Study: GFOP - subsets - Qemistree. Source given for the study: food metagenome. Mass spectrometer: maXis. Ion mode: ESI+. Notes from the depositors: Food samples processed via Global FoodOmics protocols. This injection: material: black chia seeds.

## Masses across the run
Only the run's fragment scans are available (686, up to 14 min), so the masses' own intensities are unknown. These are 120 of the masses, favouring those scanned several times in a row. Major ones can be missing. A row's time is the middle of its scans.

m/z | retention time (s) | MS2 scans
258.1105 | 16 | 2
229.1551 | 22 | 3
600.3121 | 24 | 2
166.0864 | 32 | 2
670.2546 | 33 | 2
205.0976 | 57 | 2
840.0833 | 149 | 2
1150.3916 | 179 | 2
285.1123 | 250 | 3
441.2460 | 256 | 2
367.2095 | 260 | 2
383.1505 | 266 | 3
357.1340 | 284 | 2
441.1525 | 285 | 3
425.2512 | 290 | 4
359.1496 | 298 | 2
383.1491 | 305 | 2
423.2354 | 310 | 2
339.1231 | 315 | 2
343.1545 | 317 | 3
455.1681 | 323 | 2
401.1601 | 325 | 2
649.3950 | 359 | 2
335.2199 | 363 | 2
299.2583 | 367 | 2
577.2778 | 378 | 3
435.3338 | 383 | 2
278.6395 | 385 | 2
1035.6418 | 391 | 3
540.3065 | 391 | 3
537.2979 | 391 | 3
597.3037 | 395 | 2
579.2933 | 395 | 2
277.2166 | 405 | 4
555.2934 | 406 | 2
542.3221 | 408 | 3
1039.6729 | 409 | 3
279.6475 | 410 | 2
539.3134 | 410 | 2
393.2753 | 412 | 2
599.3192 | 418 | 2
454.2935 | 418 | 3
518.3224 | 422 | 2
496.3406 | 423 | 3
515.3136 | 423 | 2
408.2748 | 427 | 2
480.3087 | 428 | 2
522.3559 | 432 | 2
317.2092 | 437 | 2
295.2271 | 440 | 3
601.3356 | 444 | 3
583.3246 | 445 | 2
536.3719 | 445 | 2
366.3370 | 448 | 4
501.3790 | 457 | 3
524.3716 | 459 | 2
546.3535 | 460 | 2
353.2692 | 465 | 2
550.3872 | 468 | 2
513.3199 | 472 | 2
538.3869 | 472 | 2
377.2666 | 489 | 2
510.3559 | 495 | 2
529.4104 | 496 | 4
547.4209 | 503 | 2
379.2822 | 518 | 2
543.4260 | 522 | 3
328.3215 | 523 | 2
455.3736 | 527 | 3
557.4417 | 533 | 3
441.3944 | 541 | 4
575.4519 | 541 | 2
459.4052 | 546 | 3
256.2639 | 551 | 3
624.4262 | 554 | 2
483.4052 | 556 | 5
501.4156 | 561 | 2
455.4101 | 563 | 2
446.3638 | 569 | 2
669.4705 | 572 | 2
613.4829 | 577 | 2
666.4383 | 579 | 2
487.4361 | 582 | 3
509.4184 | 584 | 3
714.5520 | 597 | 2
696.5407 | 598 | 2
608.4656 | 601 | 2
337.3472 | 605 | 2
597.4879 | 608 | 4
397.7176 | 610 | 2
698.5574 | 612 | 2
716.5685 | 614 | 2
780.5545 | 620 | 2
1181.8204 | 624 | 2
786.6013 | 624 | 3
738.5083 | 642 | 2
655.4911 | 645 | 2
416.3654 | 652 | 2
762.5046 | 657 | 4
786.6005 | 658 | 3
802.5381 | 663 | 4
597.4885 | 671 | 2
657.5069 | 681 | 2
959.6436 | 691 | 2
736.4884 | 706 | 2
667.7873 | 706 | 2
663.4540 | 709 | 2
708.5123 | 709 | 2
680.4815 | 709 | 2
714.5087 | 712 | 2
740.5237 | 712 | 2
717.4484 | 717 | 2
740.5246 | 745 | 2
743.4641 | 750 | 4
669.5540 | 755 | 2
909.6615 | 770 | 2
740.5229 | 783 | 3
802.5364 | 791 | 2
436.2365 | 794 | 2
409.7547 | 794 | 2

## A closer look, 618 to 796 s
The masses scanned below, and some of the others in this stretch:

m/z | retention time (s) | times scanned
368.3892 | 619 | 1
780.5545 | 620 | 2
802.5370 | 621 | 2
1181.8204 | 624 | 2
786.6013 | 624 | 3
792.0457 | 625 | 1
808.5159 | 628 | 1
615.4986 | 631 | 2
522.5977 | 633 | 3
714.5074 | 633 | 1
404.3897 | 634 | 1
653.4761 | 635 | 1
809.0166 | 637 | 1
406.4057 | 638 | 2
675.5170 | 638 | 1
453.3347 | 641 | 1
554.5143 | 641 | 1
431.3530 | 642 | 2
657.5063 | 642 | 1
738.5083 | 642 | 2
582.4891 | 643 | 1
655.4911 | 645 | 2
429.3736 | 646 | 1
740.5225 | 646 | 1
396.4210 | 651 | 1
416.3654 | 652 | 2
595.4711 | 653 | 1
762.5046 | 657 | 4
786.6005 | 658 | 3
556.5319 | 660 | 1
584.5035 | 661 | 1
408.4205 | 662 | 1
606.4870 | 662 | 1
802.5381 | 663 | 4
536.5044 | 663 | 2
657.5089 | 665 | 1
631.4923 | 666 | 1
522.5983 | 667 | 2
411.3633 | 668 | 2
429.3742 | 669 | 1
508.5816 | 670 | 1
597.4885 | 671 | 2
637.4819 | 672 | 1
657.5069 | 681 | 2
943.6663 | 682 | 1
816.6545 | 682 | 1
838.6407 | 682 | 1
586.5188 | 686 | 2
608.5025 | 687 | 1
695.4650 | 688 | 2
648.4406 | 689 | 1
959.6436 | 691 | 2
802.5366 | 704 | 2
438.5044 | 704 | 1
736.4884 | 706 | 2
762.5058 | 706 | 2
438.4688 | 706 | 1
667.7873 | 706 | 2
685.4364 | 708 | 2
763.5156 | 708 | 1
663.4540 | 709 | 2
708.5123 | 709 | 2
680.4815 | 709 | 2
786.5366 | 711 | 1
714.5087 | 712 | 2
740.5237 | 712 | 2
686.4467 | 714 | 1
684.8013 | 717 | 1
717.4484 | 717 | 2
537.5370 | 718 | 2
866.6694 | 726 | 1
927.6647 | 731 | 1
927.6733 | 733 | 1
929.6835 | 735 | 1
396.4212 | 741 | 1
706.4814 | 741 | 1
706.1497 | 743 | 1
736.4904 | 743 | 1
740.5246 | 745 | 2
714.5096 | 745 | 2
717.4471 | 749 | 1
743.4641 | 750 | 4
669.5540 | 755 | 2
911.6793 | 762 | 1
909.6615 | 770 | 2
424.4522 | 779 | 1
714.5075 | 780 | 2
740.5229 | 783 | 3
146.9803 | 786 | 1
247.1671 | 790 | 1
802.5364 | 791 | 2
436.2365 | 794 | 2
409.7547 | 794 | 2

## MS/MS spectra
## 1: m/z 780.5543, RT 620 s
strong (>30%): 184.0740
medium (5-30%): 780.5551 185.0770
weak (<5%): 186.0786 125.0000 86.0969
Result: Level 3: PC 36:5 | C44H78NO8P | [M+H]+.
Peak assignments:
184.0740 C5H15NO4P+
780.5551 precursor

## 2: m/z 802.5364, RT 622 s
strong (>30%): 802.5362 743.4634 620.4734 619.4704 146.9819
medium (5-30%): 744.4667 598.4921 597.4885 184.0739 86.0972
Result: Comes out with scan 1, and together they fit one molecule, C44H78NO8P, as [M+H]+ there and [M+Na]+ here. [M+Na]+ of PC 36:5, C44H78NO8P. (p = 0.98).
Peak assignments:
86.0972 C5H12N+
146.9819 C2H5NaO4P+
597.4885 C39H65O4+
743.4634 C41H69NaO8P+ (C3H9N lost)
802.5362 precursor

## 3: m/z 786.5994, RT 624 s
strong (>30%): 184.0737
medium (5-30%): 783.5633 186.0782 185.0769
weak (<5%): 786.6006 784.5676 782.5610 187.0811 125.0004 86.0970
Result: phosphatidylcholine; PC 36:2; C44H84NO8P; [M+H]+.
Peak assignments:
184.0737 C5H15NO4P+
786.6006 precursor

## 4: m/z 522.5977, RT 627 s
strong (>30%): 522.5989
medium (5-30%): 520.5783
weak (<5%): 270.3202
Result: Best ion formula, uncertain: C36H76N+. A better scan would help confirm this.

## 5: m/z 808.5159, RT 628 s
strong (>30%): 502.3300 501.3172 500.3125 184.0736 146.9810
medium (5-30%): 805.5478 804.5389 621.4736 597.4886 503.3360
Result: A weak lead: PC 36:7;O2, C44H74NO10P, [M+H]+. (p = 0.54).
Peak assignments:
146.9810 C3HNO6+•
184.0736 C5H15NO4P+
500.3125 C26H47NO6P+
502.3300 C26H49NO6P+
597.4886 C39H65O4+
621.4736 C37H65O7+ (C7H10NO3P lost)

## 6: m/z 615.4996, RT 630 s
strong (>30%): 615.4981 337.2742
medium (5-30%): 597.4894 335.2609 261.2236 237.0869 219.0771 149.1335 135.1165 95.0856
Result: Ion formula C39H67O5+; adduct and structure open. A better scan would help confirm this.

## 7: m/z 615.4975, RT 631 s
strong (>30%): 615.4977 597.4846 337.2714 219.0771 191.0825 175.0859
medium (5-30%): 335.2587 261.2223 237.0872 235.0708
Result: Ion formula C39H67O5+; adduct and structure open. A better scan would help confirm this. Much of the strong signal is not assigned to this ion.

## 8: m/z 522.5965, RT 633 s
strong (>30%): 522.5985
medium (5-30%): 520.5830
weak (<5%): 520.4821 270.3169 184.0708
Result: Best ion formula, uncertain: C36H76N+.

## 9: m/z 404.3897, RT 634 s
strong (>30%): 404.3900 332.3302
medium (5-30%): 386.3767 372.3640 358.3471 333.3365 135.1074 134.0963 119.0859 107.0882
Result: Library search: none. No formula scored well. Mass differences fit CH4O to 372.3640, C2H6O to 358.3471. Low-mass fragments fit 134.0963 C9H12N+, 119.0859 C9H11+.

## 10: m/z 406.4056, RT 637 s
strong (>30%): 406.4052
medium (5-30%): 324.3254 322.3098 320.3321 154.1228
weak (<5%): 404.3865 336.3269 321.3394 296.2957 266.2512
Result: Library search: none. Formula candidates: C27H52NO+ 0.68. The first would be C27H51NO as [M+H]+. Assuming C27H52NO+: assigned ions: 336.3269 C22H42NO+, 324.3254 C21H42NO+, 322.3098 C21H40NO+, 320.3321 C22H42N+, 296.2957 C19H38NO+, 154.1228 C9H16NO+.

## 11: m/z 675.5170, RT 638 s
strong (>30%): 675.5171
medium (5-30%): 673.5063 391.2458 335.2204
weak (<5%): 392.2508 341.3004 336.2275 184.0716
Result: Likely formula C39H72O7 ([M+Na]+, ion C39H72NaO7+). (p = 0.73).
Peak assignments:
335.2204 C18H32NaO4+
391.2458 C21H36NaO5+
675.5171 precursor

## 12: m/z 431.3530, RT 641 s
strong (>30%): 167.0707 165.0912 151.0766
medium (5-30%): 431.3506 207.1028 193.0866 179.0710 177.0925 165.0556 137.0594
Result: Likely formula C28H46O3 ([M+H]+, ion C28H47O3+). (p = 0.71).
Peak assignments:
137.0594 C8H9O2+
165.0556 C9H9O3+
165.0912 C10H13O2+
167.0707 C9H11O3+
179.0710 C10H11O3+
193.0866 C11H13O3+
431.3506 precursor
Ranked candidates for C28H46O3 [M+H]+:
CC1=C(C)C2=C(CCC(C)(CCCC(C)CCCC(C)CCCC(C)C)O2)C(=O)C1=O 11%
CC(=CCC1=C(O)C(C)=C(C)C(=O)C1=O)CCCC(C)CCCC(C)CCCC(C)C 6%
Cc1c(O)cc2c(c1C)OC(C)(CCCC(C)CCCC(C)CCCC(C)C)CC2=O 5%
Cc1c(O)cc2c(c1C=O)OC(C)(CCCC(C)CCCC(C)CCCC(C)C)CC2 3%
not listed 75%

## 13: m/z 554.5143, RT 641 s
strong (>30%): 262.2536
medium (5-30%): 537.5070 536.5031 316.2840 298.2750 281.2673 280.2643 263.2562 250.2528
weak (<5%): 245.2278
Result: Ion formula C34H68NO4+; adduct and structure open. (p = 1.00).
Peak assignments:
250.2528 C17H32N+
262.2536 C18H32N+
280.2643 C18H34NO+
298.2750 C18H36NO2+
316.2840 C18H38NO3+
536.5031 C34H66NO3+ (H2O lost)

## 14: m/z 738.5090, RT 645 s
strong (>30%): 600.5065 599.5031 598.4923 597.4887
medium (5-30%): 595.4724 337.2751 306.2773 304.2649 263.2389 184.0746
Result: Ion formula C41H73NO8P+; adduct and structure open. (p = 1.00). Likely class: Glycerophospholipids.
Peak assignments:
304.2649 C20H34NO+
337.2751 C21H37O3+
597.4887 C39H65O4+ (C2H8NO4P lost)
599.5031 C39H67O4+ (C2H6NO4P lost)

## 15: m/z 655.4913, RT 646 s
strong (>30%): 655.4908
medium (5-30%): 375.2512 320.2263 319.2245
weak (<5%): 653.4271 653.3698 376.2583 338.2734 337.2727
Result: Likely formula C39H68O6 ([M+Na]+, ion C39H68NaO6+). (p = 0.78).
Peak assignments:
319.2245 C18H32NaO3+
337.2727 C19H38NaO3+
375.2512 C21H36NaO4+
655.4908 precursor

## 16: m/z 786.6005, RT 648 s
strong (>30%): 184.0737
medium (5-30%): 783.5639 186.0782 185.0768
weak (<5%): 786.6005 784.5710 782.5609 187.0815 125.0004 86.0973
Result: Fragments are those of a phosphatidylcholine. Mass fits PC 36:2, C44H84NO8P, as [M+H]+. Only the total of carbons and double bonds is known.
Peak assignments:
184.0737 C5H15NO4P+
786.6005 precursor

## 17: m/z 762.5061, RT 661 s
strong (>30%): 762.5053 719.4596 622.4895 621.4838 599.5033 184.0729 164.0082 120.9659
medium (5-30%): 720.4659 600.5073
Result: Ion formula C41H74NNaO8P+; adduct and structure open. (p = 0.95).
Peak assignments:
164.0082 C2H8NNaO4P+
621.4838 C39H66NaO4+ (C2H8NO4P lost)
762.5053 precursor

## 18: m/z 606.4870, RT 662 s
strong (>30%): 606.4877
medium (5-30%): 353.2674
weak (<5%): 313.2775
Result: Best ion formula, uncertain: C38H65NNaO3+. This ion alone may not settle the call.

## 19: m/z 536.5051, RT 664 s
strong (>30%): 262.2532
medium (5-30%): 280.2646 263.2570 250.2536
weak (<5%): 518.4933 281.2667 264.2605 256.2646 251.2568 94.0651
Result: A weak lead: Cer 34:2;O2, C34H65NO3, [M+H]+. (p = 0.54).
Peak assignments:
250.2536 C17H32N+
262.2532 C18H32N+
280.2646 C18H34NO+

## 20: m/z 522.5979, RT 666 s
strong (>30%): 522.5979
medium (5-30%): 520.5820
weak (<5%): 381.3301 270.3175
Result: Ion formula C36H76N+; adduct and structure open.

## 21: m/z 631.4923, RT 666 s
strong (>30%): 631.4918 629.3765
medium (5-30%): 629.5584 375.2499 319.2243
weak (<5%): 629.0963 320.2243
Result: Ion formula C37H68NaO6+; adduct and structure open. A better scan would help confirm this.

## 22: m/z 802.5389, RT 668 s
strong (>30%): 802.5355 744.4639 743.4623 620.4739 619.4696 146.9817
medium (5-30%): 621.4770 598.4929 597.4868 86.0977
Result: [M+Na]+ of PC 36:5, C44H78NO8P. (p = 0.98).
Peak assignments:
146.9817 C2H5NaO4P+
598.4929 C33H70NNaO4P+
743.4623 C41H69NaO8P+ (C3H9N lost)
802.5355 precursor

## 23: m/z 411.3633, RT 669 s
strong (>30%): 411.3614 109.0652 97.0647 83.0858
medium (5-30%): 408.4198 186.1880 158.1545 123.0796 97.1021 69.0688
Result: Likely formula C29H46O ([M+H]+, ion C29H47O+). (p = 0.79). Likely class: Steroids and steroid derivatives.
Peak assignments:
83.0858 C6H11+
97.0647 C6H9O+
97.1021 C7H13+
109.0652 C7H9O+
411.3614 precursor
Ranked candidates for C29H46O [M+H]+:
Stigmasta-4,22-dien-3-one, CCC(C=CC(C)C1CCC2C3CCC4=CC(=O)CCC4(C)C3CCC12C)C(C)C 51%
C=C(CCC(C)C1CCC2C3CCC4=CC(=O)CCC4(C)C3CCC12C)C(C)CC 4%
C=C(CCC(C)C1CCC2C3CCC4=CC(=O)CCC4(C)C3CCC12C)C(C)(C)C 3%
not listed 42%

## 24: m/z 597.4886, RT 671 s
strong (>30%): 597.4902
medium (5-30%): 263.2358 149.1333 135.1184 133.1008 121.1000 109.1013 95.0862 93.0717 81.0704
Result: Ion formula C39H65O4+; adduct and structure open. A better scan would help confirm this.

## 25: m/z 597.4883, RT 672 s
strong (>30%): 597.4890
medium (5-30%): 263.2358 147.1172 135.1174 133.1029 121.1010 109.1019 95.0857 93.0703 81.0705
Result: Best ion formula, uncertain: C39H65O4+.
Peak assignments:
81.0705 C6H9+
93.0703 C7H9+
95.0857 C7H11+
109.1019 C8H13+
121.1010 C9H13+
135.1174 C10H15+
147.1172 C11H15+
597.4890 precursor

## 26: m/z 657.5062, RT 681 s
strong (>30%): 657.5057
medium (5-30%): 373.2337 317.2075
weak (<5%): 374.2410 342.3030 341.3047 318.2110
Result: Ion formula C39H70NaO6+; adduct and structure open. A better scan would help confirm this.

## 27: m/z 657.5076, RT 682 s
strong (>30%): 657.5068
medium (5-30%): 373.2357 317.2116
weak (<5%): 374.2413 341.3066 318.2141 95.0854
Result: Likely formula C39H70O6 ([M+Na]+, ion C39H70NaO6+). (p = 0.87). Likely class: Glycerolipids.
Peak assignments:
95.0854 C7H11+
317.2116 C20H29O3+
341.3066 C21H41O3+
373.2357 C21H34NaO4+
657.5068 precursor

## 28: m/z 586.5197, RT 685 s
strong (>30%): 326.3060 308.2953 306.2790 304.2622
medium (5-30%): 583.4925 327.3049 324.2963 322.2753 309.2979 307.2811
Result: Likely formula C38H67NO3 ([M+H]+, ion C38H68NO3+). A better scan would help confirm this. (p = 0.88).
Peak assignments:
306.2790 C20H36NO+
308.2953 C20H38NO+
322.2753 C20H36NO2+
326.3060 C20H40NO2+
327.3049 C24H39+
Ranked candidates for C38H67NO3 [M+H]+:
CCCCCC=CCC=CCCCCCCCC(=O)NCCOC(=O)CCCCCCCC=CCC=CCCCCC (in silico) 15%
CCCCCC=CCC=CCCCCCCCC(=O)N(CCO)C(=O)CCCCCCCC=CCC=CCCCCC 4%
not listed 81%

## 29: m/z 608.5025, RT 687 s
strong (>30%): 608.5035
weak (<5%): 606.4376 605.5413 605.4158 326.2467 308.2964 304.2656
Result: Comes out with scan 28, and the two masses fit one molecule, C38H67NO3, as [M+H]+ there and [M+Na]+ here. So this ion is probably C38H67NNaO3+.

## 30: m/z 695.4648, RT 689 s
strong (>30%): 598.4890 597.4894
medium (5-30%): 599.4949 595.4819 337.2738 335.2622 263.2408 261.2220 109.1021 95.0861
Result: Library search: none. No formula scored well. Mass differences fit H3PO4 to 597.4894. Low-mass fragments fit 95.0861 C7H11+.

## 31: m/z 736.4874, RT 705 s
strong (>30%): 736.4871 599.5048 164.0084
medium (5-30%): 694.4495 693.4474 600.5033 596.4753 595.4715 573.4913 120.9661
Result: Likely formula C39H72NO8P ([M+Na]+, ion C39H72NNaO8P+). (p = 0.96). Likely class: Glycerophospholipids.
Peak assignments:
164.0084 C2H8NNaO4P+
693.4474 C37H67NaO8P+ (C2H5N lost)
736.4871 precursor

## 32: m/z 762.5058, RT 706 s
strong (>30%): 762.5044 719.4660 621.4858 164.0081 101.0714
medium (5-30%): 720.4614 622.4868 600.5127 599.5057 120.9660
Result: Ion formula C41H74NNaO8P+; adduct and structure open. A better scan would help confirm this.

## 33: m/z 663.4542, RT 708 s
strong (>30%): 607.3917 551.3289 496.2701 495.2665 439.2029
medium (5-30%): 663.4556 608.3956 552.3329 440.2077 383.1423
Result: [M+H]+, C42H63O4P, CC(C)(C)c1ccc(OP(=O)(Oc2ccc(C(C)(C)C)cc2C(C)(C)C)Oc2ccc(C(C)(C)C)cc2C(C)(C)C)c(C(C)(C)C)c1, Tris(2,4-di-tert-butylphenyl)phosphate [level 2].
Peak assignments:
383.1423 C22H24O4P+
439.2029 C26H32O4P+
495.2665 C30H40O4P+ (C12H24 lost)
551.3289 C34H48O4P+ (C8H16 lost)
607.3917 C38H56O4P+ (C4H8 lost)
663.4556 precursor

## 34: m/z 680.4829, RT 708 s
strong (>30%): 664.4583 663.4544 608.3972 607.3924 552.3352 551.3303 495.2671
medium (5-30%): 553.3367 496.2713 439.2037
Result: Elutes with scan 33, and together they fit one molecule, C42H63O4P, as [M+H]+ there and [M+NH4]+ here. [M+NH4]+ of C42H63O4P, probably Tris(2,4-di-tert-butylphenyl)phosphate, CC(C)(C)c1ccc(OP(=O)(Oc2ccc(C(C)(C)C)cc2C(C)(C)C)Oc2ccc(C(C)(C)C)cc2C(C)(C)C)c(C(C)(C)C)c1. (p = 0.80).
Peak assignments:
439.2037 C26H32O4P+
495.2671 C30H40O4P+ (C12H27N lost)
551.3303 C34H48O4P+ (C8H19N lost)
607.3924 C38H56O4P+ (C4H11N lost)
663.4544 C42H64O4P+ (NH3 lost)
Ranked candidates for C42H63O4P [M+NH4]+:
Tris(2,4-di-tert-butylphenyl)phosphate, CC(C)(C)c1ccc(OP(=O)(Oc2ccc(C(C)(C)C)cc2C(C)(C)C)Oc2ccc(C(C)(C)C)cc2C(C)(C)C)c(C(C)(C)C)c1 80%
not listed 20%

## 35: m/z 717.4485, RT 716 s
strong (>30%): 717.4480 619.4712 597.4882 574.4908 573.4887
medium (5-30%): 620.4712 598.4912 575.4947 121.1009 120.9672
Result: Likely formula C39H67O8P ([M+Na]+, ion C39H67NaO8P+). (p = 0.96). Likely class: Glycerophospholipids.
Peak assignments:
121.1009 C9H13+
573.4887 C37H65O4+ (C2H2NaO4P lost)
597.4882 C37H66NaO4+ (C2HO4P lost)
619.4712 C39H64NaO4+ (H3PO4 lost)
717.4480 precursor

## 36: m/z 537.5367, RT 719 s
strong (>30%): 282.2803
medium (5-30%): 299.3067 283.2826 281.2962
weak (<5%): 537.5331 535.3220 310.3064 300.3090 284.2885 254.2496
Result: [M+H]+ of C34H68N2O2; a weak lead is N-[2-(hexadecanoylamino)ethyl]hexadecanamide, CCCCCCCCCCCCCCCC(=O)NCCNC(=O)CCCCCCCCCCCCCCC or something close to it. (p = 0.68). Likely class: Fatty Acyls.
Peak assignments:
281.2962 C18H37N2+
282.2803 C18H36NO+
299.3067 C18H39N2O+
537.5331 precursor

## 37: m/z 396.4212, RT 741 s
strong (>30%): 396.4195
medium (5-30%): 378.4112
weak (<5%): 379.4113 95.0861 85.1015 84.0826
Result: Ion formula C26H54NO+; adduct and structure open. (p = 0.97).
Peak assignments:
85.1015 C6H13+
95.0861 C7H11+
378.4112 C26H52N+ (H2O lost)
396.4195 precursor
Ranked candidates for C26H53NO [M+H]+:
1-piperidin-2-ylhenicosan-1-ol, CCCCCCCCCCCCCCCCCCCCC(O)C1CCCCN1 33%
2-(hexylamino)-3-tetradecylcyclohexan-1-ol, CCCCCCCCCCCCCCC1CCCC(O)C1NCCCCCC 4%
not listed 63%

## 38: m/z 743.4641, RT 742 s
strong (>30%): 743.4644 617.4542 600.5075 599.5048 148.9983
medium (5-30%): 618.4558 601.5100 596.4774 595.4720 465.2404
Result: Likely formula C41H69O8P ([M+Na]+, ion C41H69NaO8P+). (p = 0.88). Likely class: Glycerophospholipids.
Peak assignments:
148.9983 C2H7NaO4P+
465.2404 C25H38O6P+
599.5048 C39H67O4+ (C2H2NaO4P lost)
743.4644 precursor
Ranked candidates for C41H69O8P [M+Na]+:
CCC=CCC=CCC=CCCCCCCCC(=O)OCC(COP(=O)(O)OCC)OC(=O)CCCCCCCC=CCC=CCC=CCC 44%
CCC=CCC=CCC=CCCCCCCCCCC(=O)OC(COC(=O)CCCCCC=CCC=CCC=CCC)COP(=O)(O)OCC 13%
not listed 43%

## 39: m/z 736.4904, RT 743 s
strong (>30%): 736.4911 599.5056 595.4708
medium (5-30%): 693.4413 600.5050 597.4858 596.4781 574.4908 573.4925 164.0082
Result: Likely formula C39H72NO8P ([M+Na]+, ion C39H72NNaO8P+). (p = 0.96). Likely class: Glycerophospholipids.
Peak assignments:
164.0082 C2H8NNaO4P+
596.4781 C33H68NNaO4P+ (C6H4O4 lost)
736.4911 precursor

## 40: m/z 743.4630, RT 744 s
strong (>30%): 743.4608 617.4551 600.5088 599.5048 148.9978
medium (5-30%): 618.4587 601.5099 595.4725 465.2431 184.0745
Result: Likely formula C41H69O8P ([M+Na]+, ion C41H69NaO8P+). (p = 0.89).
Peak assignments:
148.9978 C2H7NaO4P+
599.5048 C39H67O4+ (C2H2NaO4P lost)
743.4608 precursor
Ranked candidates for C41H69O8P [M+Na]+:
CCC=CCC=CCC=CCCCCCCCC(=O)OCC(COP(=O)(O)OCC)OC(=O)CCCCCCCC=CCC=CCC=CCC 44%
CCC=CCC=CCC=CCCCCCCCCCC(=O)OC(COC(=O)CCCCCC=CCC=CCC=CCC)COP(=O)(O)OCC 13%
not listed 43%

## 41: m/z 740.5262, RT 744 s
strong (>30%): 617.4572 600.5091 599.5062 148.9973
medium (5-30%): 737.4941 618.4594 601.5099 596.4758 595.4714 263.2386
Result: Ion formula C41H75NO8P+; adduct and structure open. (p = 0.93). Likely class: Glycerophospholipids. A better scan would help confirm this.
Peak assignments:
599.5062 C39H67O4+ (C2H8NO4P lost)
617.4572 C37H64NO4P+•

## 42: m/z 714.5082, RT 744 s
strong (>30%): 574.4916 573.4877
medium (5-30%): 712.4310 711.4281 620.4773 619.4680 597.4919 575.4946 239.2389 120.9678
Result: Comes out with scan 39, and the two masses fit one molecule, C39H72NO8P, as [M+Na]+ there and [M+H]+ here. PE 34:3, C39H72NO8P, [M+H]+; phosphatidylethanolamine by its class-specific fragments.
Peak assignments:
120.9678 C2H2O4P+
573.4877 C37H65O4+ (C2H8NO4P lost)

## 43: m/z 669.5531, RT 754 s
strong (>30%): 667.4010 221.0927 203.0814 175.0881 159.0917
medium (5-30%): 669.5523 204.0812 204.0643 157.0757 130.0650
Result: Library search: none. No formula scored well. Low-mass fragments fit 159.0917 C10H11N2+, 157.0757 C10H9N2+, 130.0650 C9H8N+. Commonly read as 159.0917 (tryptophan immonium), though other structures fit.

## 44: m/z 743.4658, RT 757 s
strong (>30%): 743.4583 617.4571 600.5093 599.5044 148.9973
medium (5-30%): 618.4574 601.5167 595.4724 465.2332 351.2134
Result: Likely formula C41H69O8P ([M+Na]+, ion C41H69NaO8P+). (p = 0.88). Likely class: Glycerophospholipids.
Peak assignments:
148.9973 C2H7NaO4P+
351.2134 C18H32NaO5+
599.5044 C39H67O4+ (C2H2NaO4P lost)
743.4583 precursor
Ranked candidates for C41H69O8P [M+Na]+:
CCC=CCC=CCC=CCCCCCCCC(=O)OCC(COP(=O)(O)OCC)OC(=O)CCCCCCCC=CCC=CCC=CCC 44%
CCC=CCC=CCC=CCCCCCCCCCC(=O)OC(COC(=O)CCCCCC=CCC=CCC=CCC)COP(=O)(O)OCC 13%
not listed 43%

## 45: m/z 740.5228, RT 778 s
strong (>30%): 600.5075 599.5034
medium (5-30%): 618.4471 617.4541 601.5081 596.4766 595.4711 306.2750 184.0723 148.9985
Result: Ion formula C41H75NO8P+; adduct and structure open. (p = 0.98). Likely class: Glycerophospholipids. A better scan would help confirm this.
Peak assignments:
599.5034 C39H67O4+ (C2H8NO4P lost)
617.4541 C34H66O7P+ (C7H9NO lost)

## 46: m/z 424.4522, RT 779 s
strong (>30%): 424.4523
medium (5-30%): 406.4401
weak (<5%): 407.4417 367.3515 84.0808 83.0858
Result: Ion formula C28H58NO+; adduct and structure open. (p = 0.97).
Peak assignments:
83.0858 C6H11+
84.0808 C5H10N+
406.4401 C28H56N+ (H2O lost)
424.4523 precursor
Ranked candidates for C28H57NO [M+H]+:
2-hexacosyliminoethanol, CCCCCCCCCCCCCCCCCCCCCCCCCCN=CCO 22%
N-(2-decyloctadecylidene)hydroxylamine, CCCCCCCCCCCCCCCCC(C=NO)CCCCCCCCCC 5%
N-(2-dodecylhexadecylidene)hydroxylamine, CCCCCCCCCCCCCCC(C=NO)CCCCCCCCCCCC 5%
not listed 68%

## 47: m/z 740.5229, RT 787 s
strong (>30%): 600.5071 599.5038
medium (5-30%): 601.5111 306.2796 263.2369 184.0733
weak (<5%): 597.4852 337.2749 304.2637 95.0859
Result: Ion formula C41H75NO8P+; adduct and structure open. (p = 1.00).
Peak assignments:
184.0733 C5H15NO4P+
263.2369 C18H31O+
306.2796 C20H36NO+
337.2749 C21H37O3+
599.5038 C39H67O4+ (C2H8NO4P lost)

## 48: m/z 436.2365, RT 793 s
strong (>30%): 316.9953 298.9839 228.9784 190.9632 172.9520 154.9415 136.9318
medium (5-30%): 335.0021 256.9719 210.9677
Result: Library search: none. No formula scored well.

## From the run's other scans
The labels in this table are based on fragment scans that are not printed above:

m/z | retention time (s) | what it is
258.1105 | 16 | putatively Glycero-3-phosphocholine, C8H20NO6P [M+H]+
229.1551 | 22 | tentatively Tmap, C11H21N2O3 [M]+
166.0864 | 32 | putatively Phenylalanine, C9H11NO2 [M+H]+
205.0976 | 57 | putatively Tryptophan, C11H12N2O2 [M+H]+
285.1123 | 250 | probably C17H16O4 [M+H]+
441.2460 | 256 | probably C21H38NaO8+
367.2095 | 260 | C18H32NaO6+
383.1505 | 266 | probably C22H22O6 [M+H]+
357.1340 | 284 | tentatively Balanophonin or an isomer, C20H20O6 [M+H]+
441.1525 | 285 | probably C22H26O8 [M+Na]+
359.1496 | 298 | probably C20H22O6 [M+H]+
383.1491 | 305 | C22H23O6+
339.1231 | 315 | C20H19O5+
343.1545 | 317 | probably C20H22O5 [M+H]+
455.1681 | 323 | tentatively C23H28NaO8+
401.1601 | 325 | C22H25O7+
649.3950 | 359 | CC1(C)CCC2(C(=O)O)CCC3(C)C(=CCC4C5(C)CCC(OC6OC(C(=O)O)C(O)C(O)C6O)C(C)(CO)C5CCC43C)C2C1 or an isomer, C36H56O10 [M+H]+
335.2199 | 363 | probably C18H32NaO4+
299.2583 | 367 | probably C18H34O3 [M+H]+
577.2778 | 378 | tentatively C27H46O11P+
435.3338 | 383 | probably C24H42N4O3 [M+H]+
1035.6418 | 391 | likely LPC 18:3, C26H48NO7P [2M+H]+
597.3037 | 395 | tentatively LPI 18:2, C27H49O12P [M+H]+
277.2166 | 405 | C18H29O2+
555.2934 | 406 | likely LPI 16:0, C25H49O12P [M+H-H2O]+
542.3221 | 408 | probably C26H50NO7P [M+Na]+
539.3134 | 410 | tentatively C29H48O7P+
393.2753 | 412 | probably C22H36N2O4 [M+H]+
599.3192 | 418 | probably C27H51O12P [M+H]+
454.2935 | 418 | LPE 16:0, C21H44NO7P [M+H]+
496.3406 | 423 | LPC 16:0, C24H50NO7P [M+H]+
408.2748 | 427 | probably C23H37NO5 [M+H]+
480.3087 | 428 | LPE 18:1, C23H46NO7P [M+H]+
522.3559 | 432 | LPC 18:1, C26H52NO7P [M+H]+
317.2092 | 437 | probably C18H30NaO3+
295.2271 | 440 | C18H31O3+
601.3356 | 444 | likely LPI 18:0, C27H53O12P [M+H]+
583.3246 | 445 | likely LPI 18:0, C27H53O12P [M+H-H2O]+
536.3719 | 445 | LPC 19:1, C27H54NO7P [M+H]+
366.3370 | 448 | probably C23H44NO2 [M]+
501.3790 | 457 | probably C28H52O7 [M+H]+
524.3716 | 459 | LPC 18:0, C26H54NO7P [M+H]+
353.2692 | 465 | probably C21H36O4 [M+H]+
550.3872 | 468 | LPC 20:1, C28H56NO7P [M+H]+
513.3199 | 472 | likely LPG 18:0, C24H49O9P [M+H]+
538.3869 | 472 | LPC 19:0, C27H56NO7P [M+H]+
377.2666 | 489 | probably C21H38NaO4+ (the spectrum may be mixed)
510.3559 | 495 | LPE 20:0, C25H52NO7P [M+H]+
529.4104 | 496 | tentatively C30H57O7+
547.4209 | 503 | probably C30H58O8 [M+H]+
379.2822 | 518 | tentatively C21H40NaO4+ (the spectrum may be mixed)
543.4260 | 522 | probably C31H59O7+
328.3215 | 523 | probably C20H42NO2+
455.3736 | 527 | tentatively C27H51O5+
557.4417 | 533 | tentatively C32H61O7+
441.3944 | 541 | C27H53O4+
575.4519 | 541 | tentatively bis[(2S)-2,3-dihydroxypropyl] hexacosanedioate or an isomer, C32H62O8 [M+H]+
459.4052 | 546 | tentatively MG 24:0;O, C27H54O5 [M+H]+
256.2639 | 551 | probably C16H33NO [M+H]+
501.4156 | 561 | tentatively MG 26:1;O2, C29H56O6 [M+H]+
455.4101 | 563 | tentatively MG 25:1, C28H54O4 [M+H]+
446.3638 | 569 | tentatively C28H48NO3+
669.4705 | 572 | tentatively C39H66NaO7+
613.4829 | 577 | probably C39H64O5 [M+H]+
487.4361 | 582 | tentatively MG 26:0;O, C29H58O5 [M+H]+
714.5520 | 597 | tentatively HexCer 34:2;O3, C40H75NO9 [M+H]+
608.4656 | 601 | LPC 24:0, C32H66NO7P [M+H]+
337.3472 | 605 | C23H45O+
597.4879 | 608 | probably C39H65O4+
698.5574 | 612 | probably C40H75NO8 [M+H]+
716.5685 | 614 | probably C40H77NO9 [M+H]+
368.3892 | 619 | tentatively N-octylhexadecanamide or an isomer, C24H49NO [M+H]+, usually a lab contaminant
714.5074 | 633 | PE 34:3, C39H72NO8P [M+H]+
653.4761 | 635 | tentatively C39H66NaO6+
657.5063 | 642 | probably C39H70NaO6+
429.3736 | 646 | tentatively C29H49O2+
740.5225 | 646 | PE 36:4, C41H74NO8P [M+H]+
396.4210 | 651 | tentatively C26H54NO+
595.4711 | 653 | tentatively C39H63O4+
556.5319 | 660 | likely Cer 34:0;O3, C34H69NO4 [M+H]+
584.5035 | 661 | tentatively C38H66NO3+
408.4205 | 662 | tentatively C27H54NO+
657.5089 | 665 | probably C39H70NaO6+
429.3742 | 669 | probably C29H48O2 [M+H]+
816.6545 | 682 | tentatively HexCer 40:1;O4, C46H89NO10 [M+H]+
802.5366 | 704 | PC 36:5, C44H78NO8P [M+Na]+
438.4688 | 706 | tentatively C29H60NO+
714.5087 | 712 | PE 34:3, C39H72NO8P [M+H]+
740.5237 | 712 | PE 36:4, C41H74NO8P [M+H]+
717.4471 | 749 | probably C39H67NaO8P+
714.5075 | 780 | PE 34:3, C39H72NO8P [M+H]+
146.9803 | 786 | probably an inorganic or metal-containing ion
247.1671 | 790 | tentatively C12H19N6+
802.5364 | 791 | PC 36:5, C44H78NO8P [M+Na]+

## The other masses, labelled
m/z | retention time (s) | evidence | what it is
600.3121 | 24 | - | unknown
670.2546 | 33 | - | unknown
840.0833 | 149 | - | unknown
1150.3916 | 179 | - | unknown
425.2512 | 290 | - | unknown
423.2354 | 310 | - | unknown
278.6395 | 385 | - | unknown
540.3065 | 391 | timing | probably [M+Na]+ of the molecule that gives 1035.6418 (likely LPC 18:3)
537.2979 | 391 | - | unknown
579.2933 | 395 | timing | probably [M+H-H2O]+ of the molecule that gives 597.3037 (tentatively LPI 18:2)
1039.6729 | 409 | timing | probably [2M+H]+ of the molecule that gives 542.3221 (C26H50NO7P)
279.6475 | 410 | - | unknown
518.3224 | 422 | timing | probably [M+Na]+ of the molecule that gives 496.3406 (LPC 16:0)
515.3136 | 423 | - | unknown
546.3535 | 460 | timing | probably [M+Na]+ of the molecule that gives 524.3716 (LPC 18:0)
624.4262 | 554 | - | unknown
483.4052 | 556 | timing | probably [M+H-H2O]+ of the molecule that gives 501.4156 (tentatively MG 26:1;O2)
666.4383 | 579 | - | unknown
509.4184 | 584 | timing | probably [M+Na]+ of the molecule that gives 487.4361 (tentatively MG 26:0;O)
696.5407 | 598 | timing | probably [M+H-H2O]+ of the molecule that gives 714.5520 (tentatively HexCer 34:2;O3)
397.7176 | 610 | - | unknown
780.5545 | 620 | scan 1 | PC 36:5, C44H78NO8P [M+H]+
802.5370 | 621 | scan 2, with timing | probably [M+Na]+ of the molecule that gives 780.5545 (PC 36:5)
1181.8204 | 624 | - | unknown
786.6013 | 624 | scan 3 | PC 36:2, C44H84NO8P [M+H]+
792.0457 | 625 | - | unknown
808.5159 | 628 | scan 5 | tentatively PC 36:7;O2, C44H74NO10P [M+H]+
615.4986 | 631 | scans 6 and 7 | probably C39H67O5+
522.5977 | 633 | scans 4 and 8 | tentatively C36H76N+
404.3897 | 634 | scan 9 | unknown
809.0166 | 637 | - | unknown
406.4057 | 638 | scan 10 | unknown
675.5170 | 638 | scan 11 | probably C39H72O7 [M+Na]+
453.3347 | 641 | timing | probably [M+Na]+ of the molecule that gives 431.3530 (C28H46O3)
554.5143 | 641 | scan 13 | C34H68NO4+
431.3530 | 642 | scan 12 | probably C28H46O3 [M+H]+
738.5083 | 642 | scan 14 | C41H73NO8P+
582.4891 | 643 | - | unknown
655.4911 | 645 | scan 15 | probably C39H68O6 [M+Na]+
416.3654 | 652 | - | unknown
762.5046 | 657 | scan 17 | C41H74NNaO8P+
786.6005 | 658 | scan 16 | PC 36:2, C44H84NO8P [M+H]+
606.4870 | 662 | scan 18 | tentatively C38H65NNaO3+
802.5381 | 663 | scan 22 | PC 36:5, C44H78NO8P [M+Na]+
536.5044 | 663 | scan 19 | tentatively Cer 34:2;O2, C34H65NO3 [M+H]+
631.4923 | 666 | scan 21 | probably C37H68NaO6+
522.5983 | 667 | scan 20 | probably C36H76N+
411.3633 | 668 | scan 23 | probably C29H46O [M+H]+
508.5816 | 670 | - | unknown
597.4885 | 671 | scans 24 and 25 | probably C39H65O4+
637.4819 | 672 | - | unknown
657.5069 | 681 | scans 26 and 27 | probably C39H70O6 [M+Na]+
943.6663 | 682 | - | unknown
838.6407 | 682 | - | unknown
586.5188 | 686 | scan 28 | probably C38H67NO3 [M+H]+
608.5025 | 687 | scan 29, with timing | probably [M+Na]+ of the molecule that gives 586.5188 (C38H67NO3)
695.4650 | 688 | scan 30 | unknown
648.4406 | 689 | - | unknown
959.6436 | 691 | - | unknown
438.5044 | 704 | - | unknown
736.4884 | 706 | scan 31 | probably C39H72NO8P [M+Na]+
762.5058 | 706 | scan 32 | probably C41H74NNaO8P+
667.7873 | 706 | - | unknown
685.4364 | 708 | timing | probably [M+Na]+ of the molecule that gives 663.4540 (putatively Tris(2,4-di-tert-butylphenyl)phosphate), usually a lab contaminant
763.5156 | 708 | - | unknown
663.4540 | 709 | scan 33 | putatively Tris(2,4-di-tert-butylphenyl)phosphate, C42H63O4P [M+H]+, usually a lab contaminant
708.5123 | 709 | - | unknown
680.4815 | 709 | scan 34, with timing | probably [M+NH4]+ of the molecule that gives 663.4540 (putatively Tris(2,4-di-tert-butylphenyl)phosphate), usually a lab contaminant
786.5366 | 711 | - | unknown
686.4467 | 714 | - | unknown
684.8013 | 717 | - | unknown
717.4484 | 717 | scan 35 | probably C39H67O8P [M+Na]+
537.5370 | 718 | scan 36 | tentatively N-[2-(hexadecanoylamino)ethyl]hexadecanamide or an isomer, C34H68N2O2 [M+H]+, usually a lab contaminant
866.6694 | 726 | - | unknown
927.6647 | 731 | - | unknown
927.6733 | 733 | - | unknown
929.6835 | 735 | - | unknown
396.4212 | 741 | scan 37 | C26H54NO+
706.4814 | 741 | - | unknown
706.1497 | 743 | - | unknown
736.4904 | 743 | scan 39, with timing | probably [M+Na]+ of the molecule that gives 714.5096 (PE 34:3)
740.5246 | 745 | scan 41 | probably C41H75NO8P+
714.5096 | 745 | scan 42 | PE 34:3, C39H72NO8P [M+H]+
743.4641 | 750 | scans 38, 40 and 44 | probably C41H69O8P [M+Na]+
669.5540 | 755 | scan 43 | unknown
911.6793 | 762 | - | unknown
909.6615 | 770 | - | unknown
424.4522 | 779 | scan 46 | C28H58NO+
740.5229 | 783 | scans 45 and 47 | probably C41H75NO8P+
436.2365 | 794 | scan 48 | unknown
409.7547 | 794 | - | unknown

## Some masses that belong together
- At 391 s, 2 masses probably come from one molecule, likely LPC 18:3 (C26H48NO7P): 1035.6418 [2M+H]+ and 540.3065 [M+Na]+.
- At 395 s, 2 masses probably come from one molecule, tentatively LPI 18:2 (C27H49O12P): 597.3037 [M+H]+ and 579.2933 [M+H-H2O]+.
- At 408 s, 2 masses probably come from one molecule, C26H50NO7P: 542.3221 [M+Na]+ and 1039.6729 [2M+H]+.
- At 423 s, 2 masses probably come from one molecule, LPC 16:0 (C24H50NO7P): 496.3406 [M+H]+ and 518.3224 [M+Na]+.
- At 459 s, 2 masses probably come from one molecule, LPC 18:0 (C26H54NO7P): 524.3716 [M+H]+ and 546.3535 [M+Na]+.
- At 561 s, 2 masses probably come from one molecule, tentatively MG 26:1;O2 (C29H56O6): 501.4156 [M+H]+ and 483.4052 [M+H-H2O]+.
- At 582 s, 2 masses probably come from one molecule, tentatively MG 26:0;O (C29H58O5): 487.4361 [M+H]+ and 509.4184 [M+Na]+.
- At 597 s, 2 masses probably come from one molecule, tentatively HexCer 34:2;O3 (C40H75NO9): 714.5520 [M+H]+ and 696.5407 [M+H-H2O]+.
- At 620 s, 2 masses probably come from one molecule, PC 36:5 (C44H78NO8P): 780.5545 [M+H]+ and 802.5370 [M+Na]+.
- At 642 s, 2 masses probably come from one molecule, C28H46O3: 431.3530 [M+H]+ and 453.3347 [M+Na]+.
- At 686 s, 2 masses probably come from one molecule, C38H67NO3: 586.5188 [M+H]+ and 608.5025 [M+Na]+.
- At 709 s, 3 masses probably come from one molecule, putatively Tris(2,4-di-tert-butylphenyl)phosphate (C42H63O4P), usually a lab contaminant: 663.4540 [M+H]+, 685.4364 [M+Na]+ and 680.4815 [M+NH4]+.
- At 745 s, 2 masses probably come from one molecule, PE 34:3 (C39H72NO8P): 714.5096 [M+H]+ and 736.4904 [M+Na]+.